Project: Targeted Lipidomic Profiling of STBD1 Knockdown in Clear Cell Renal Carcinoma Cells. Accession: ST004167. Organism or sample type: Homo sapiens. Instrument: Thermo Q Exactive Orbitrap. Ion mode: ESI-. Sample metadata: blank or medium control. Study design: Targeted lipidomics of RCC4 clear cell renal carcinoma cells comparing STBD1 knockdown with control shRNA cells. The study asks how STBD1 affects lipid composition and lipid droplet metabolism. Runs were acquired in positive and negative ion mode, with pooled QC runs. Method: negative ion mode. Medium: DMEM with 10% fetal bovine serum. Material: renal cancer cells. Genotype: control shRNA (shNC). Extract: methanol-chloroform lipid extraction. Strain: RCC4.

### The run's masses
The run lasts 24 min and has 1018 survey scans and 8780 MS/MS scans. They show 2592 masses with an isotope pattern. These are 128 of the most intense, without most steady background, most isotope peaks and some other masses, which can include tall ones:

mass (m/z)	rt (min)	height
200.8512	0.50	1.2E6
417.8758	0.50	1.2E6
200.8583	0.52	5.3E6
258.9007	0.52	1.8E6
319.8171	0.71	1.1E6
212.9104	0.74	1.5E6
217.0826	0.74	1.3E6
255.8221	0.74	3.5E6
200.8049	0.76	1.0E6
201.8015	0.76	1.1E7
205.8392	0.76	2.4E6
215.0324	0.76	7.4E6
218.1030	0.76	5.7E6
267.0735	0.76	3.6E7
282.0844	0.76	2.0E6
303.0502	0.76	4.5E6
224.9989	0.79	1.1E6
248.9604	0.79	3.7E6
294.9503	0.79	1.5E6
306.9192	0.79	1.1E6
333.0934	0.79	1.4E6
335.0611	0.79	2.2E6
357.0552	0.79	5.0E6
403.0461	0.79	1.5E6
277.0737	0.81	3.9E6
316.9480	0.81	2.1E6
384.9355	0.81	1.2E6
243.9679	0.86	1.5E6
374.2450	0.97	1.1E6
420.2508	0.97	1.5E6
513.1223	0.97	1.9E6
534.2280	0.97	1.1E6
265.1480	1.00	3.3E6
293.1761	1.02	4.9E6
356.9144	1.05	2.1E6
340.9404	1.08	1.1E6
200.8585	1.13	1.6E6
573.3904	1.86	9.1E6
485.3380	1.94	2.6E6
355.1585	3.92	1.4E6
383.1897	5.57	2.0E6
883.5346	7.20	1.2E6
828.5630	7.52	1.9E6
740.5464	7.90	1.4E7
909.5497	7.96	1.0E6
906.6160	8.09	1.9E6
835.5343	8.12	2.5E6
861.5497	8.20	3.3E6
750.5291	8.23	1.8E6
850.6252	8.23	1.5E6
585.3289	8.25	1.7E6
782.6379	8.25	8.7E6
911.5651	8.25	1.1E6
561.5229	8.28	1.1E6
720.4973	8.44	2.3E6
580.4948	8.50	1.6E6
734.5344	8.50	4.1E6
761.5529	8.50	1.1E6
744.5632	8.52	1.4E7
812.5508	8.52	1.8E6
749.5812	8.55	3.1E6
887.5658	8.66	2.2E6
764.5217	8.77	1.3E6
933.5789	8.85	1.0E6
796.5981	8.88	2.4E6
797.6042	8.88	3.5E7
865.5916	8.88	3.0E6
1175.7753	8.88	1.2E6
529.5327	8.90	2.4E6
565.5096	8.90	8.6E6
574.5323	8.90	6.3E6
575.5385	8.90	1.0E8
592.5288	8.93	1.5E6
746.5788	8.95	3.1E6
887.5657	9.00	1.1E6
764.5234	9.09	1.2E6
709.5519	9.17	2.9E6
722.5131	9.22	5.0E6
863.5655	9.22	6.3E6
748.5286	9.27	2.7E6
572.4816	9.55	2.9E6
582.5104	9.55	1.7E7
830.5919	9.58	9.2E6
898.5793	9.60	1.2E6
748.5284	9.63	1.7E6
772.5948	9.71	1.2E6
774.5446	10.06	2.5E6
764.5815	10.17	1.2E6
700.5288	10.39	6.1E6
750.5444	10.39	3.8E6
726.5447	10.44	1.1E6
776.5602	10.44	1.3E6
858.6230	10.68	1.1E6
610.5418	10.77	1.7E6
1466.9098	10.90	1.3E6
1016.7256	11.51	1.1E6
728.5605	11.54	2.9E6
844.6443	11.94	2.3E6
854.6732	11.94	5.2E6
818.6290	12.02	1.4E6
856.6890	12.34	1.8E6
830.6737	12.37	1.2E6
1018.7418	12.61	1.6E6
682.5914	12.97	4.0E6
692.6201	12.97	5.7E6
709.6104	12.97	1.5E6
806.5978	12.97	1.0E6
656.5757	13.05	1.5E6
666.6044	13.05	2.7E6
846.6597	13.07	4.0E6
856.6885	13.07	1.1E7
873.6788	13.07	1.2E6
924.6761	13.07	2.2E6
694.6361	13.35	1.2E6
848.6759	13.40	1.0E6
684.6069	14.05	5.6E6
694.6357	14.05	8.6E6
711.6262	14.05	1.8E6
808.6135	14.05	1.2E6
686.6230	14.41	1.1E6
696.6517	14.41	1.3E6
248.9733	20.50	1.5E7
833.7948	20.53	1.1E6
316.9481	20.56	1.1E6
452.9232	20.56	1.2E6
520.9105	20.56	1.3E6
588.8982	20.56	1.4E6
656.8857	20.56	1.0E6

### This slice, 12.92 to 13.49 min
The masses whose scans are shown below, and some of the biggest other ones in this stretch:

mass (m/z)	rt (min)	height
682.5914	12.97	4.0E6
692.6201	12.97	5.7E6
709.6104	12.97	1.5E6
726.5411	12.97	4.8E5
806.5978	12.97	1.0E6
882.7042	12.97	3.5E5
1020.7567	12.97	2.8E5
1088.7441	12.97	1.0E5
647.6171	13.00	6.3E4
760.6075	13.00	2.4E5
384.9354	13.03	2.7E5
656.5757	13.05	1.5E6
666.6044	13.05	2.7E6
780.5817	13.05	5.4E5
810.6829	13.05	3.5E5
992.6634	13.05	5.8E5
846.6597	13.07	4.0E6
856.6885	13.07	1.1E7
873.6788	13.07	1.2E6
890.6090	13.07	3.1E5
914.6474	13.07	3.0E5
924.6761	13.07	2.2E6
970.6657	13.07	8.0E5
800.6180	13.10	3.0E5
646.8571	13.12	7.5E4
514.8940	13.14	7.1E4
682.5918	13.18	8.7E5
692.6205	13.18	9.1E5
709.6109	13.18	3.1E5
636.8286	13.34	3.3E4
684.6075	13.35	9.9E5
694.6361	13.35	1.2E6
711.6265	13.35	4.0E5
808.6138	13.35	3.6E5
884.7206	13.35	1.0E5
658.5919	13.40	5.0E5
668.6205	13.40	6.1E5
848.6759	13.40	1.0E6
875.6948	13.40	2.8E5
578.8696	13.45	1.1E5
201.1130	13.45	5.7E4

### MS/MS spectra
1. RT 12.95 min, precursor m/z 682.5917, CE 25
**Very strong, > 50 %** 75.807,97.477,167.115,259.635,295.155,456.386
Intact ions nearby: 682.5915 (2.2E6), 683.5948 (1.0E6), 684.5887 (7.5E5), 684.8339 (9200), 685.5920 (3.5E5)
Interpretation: Tentative composition C42H81ClNO3-. This ion alone may not settle the call. Much of the strong signal is not assigned to this ion.

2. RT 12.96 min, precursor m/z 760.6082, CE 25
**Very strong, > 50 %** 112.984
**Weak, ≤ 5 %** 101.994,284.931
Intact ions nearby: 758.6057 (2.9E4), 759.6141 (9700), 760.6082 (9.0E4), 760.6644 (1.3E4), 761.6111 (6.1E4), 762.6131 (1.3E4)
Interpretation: Appears at about the same time as scan 1, and the two masses fit one molecule, C42H81NO3, as [M+Cl]- there and [M+CF3COO]- here. From this scan alone: Tentative composition C44H83NNaO7-. This ion alone may not settle the call.

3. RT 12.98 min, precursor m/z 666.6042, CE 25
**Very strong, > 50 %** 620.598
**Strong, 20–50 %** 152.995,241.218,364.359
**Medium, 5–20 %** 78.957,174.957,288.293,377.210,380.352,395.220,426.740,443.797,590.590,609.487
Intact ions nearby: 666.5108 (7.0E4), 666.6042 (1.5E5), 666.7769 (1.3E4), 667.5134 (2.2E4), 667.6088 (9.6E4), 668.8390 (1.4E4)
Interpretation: Ion formula C41H80NO5-; adduct and structure open. A better scan would help confirm this.
Fragment ions:
620.598: C40H78NO3- (CH2O2 lost)
380.352: C24H46NO2-
364.359: C24H46NO-
241.218: C15H29O2-

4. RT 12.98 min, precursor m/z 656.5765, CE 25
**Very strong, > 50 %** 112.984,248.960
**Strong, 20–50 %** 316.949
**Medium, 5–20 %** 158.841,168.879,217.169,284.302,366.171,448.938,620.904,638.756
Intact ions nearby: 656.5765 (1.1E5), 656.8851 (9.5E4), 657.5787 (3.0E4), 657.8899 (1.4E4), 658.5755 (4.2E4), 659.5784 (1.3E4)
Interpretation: Likely inorganic or metal-containing ion.

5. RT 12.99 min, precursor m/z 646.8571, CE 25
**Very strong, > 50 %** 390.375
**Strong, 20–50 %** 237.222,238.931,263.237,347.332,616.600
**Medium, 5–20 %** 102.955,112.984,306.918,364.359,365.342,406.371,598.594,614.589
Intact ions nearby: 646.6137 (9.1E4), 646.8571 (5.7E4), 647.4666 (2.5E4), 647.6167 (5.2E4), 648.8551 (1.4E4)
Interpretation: Likely inorganic or metal-containing ion. A better scan would help confirm this. The spectrum may be mixed.

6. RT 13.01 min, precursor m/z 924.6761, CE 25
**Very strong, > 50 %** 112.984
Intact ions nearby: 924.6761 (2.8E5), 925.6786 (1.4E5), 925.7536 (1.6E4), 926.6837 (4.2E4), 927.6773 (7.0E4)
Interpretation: Tentative composition C50H95NNaO12-. This ion alone may not settle the call.

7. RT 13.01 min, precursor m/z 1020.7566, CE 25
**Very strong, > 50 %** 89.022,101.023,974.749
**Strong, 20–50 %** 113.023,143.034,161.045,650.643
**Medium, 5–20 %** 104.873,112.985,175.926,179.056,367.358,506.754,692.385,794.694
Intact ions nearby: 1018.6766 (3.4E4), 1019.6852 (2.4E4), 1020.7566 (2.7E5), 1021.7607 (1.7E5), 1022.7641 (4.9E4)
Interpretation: Ion formula C55H106NO15-; adduct and structure open.

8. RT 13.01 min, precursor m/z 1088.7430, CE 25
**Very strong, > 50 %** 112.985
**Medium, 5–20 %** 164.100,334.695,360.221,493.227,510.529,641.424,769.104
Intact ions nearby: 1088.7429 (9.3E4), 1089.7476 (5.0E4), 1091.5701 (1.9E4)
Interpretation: Tentative composition C56H107NNaO17-. This ion alone may not settle the call.
Fragment ions:
641.424: C33H62NaO10-
493.227: C20H38NaO12-
112.985: C2H2NaO4-

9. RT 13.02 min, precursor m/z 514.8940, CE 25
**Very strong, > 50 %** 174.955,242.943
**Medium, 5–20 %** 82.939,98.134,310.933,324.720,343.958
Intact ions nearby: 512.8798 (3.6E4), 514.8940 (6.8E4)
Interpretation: Likely inorganic or metal-containing ion.

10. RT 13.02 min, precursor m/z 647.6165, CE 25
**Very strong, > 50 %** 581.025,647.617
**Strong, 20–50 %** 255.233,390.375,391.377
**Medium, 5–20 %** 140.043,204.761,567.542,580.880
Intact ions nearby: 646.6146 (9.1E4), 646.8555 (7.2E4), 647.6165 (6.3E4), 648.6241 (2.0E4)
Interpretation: Ion formula C42H80NO3-; adduct and structure open. The selected precursor is its M+1 isotope peak.

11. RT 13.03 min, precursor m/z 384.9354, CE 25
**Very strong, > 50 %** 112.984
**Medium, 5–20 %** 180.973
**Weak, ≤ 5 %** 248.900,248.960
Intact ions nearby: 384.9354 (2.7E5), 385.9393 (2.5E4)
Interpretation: Reads as salt cluster ion (C6O6F9Na2-).

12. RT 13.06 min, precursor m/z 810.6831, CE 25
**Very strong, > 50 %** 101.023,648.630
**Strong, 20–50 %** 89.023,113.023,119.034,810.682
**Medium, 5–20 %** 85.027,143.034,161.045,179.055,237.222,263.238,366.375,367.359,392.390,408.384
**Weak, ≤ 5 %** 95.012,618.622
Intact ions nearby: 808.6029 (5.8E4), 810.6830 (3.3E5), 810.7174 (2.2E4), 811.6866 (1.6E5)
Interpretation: Lipid HexCer 42:1;O2 (C48H93NO8, [M-H]-); chains and positions are not fixed.

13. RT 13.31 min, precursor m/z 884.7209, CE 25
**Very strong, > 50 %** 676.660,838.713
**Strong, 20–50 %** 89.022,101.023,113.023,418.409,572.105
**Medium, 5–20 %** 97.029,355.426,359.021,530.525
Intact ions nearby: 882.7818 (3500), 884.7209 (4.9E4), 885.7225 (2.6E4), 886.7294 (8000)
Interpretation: Ion formula C51H98NO10-; adduct and structure open.

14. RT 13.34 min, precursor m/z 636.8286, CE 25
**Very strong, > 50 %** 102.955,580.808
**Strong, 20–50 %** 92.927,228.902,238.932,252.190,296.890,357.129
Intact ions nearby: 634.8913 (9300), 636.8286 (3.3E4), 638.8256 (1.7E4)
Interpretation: Likely inorganic or metal-containing ion.

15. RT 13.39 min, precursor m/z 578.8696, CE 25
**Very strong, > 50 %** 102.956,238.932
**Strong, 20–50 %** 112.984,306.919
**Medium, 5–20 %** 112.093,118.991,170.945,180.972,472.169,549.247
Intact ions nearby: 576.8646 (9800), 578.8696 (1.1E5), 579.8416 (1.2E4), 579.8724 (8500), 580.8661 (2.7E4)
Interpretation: Likely inorganic or metal-containing ion.

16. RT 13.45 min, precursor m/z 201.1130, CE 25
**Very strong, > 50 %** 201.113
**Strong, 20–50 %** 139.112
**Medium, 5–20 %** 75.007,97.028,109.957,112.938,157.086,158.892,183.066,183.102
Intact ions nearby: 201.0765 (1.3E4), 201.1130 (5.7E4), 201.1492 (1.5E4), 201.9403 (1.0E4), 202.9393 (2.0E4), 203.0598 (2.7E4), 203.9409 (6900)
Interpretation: Tentative composition C10H17O4-.

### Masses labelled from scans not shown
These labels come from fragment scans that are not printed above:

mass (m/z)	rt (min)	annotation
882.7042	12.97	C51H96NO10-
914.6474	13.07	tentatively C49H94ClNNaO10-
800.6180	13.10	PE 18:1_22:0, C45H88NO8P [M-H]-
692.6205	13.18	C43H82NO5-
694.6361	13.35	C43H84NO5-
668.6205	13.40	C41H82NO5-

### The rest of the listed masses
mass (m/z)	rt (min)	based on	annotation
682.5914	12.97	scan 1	tentatively C42H81ClNO3- (the spectrum may be mixed), which with 692.6201 and 709.6104 fits [M+Cl]- of C42H81NO3
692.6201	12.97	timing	probably [M+HCOO]- of the molecule that gives 682.5914 (tentatively C42H81NO3)
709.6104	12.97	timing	probably [M+NO3]- of the molecule that gives 682.5914 (tentatively C42H81NO3)
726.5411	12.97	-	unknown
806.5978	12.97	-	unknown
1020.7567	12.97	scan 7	probably C55H106NO15-
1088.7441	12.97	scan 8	tentatively C56H107NNaO17-
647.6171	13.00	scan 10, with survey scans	probably an isotope peak of 646.6143
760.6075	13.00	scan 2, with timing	tentatively C44H83NNaO7-, though it may just be [M+CF3COO]- of the molecule that gives 682.5914 (tentatively C42H81NO3)
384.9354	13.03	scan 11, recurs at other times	probably a salt cluster ion (perhaps background, or a peak's tail)
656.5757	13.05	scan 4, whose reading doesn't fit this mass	unknown
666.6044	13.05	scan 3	probably C41H80NO5-
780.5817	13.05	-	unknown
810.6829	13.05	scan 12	likely HexCer 42:1;O2, C48H93NO8 [M-H]-
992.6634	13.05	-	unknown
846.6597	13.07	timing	probably [M+Cl]- of the molecule that gives 810.6829 (likely HexCer 42:1;O2)
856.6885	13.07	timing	probably [M+HCOO]- of the molecule that gives 810.6829 (likely HexCer 42:1;O2)
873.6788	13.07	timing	probably [M+NO3]- of the molecule that gives 810.6829 (likely HexCer 42:1;O2)
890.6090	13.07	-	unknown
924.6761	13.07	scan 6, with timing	tentatively C50H95NNaO12-, though it may just be [M+CF3COO]- of the molecule that gives 810.6829 (likely HexCer 42:1;O2)
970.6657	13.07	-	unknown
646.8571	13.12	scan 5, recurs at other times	probably an inorganic or metal-containing ion (perhaps background, or a peak's tail)
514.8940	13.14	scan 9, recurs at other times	probably an inorganic or metal-containing ion (perhaps background, or a peak's tail)
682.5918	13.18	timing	probably [M+Cl]- of the molecule that gives 692.6205 (C42H81NO3)
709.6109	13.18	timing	probably [M+NO3]- of the molecule that gives 692.6205 (C42H81NO3)
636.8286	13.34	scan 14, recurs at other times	probably an inorganic or metal-containing ion (perhaps background, or a peak's tail)
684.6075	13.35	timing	probably [M+Cl]- of the molecule that gives 694.6361 (C42H83NO3)
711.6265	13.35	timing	probably [M+NO3]- of the molecule that gives 694.6361 (C42H83NO3)
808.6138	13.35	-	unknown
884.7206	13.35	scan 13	probably C51H98NO10-
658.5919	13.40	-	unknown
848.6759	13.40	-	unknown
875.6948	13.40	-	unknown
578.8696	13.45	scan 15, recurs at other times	probably an inorganic or metal-containing ion (perhaps background, or a peak's tail)
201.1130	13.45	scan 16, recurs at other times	tentatively C10H17O4- (perhaps background, or a peak's tail)

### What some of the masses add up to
- At 12.97 min, 3 masses probably come from one molecule, C42H81NO3: 682.5914 [M+Cl]-, 692.6201 [M+HCOO]- and 709.6104 [M+NO3]-.
- At 13.05 min, 4 masses probably come from one molecule, likely HexCer 42:1;O2 (C48H93NO8): 810.6829 [M-H]-, 856.6885 [M+HCOO]-, 846.6597 [M+Cl]- and 873.6788 [M+NO3]-.
- At 13.18 min, 3 masses probably come from one molecule, C42H81NO3: 692.6205 [M+HCOO]-, 682.5918 [M+Cl]- and 709.6109 [M+NO3]-.
- At 13.35 min, 3 masses probably come from one molecule, C42H83NO3: 694.6361 [M+HCOO]-, 684.6075 [M+Cl]- and 711.6265 [M+NO3]-.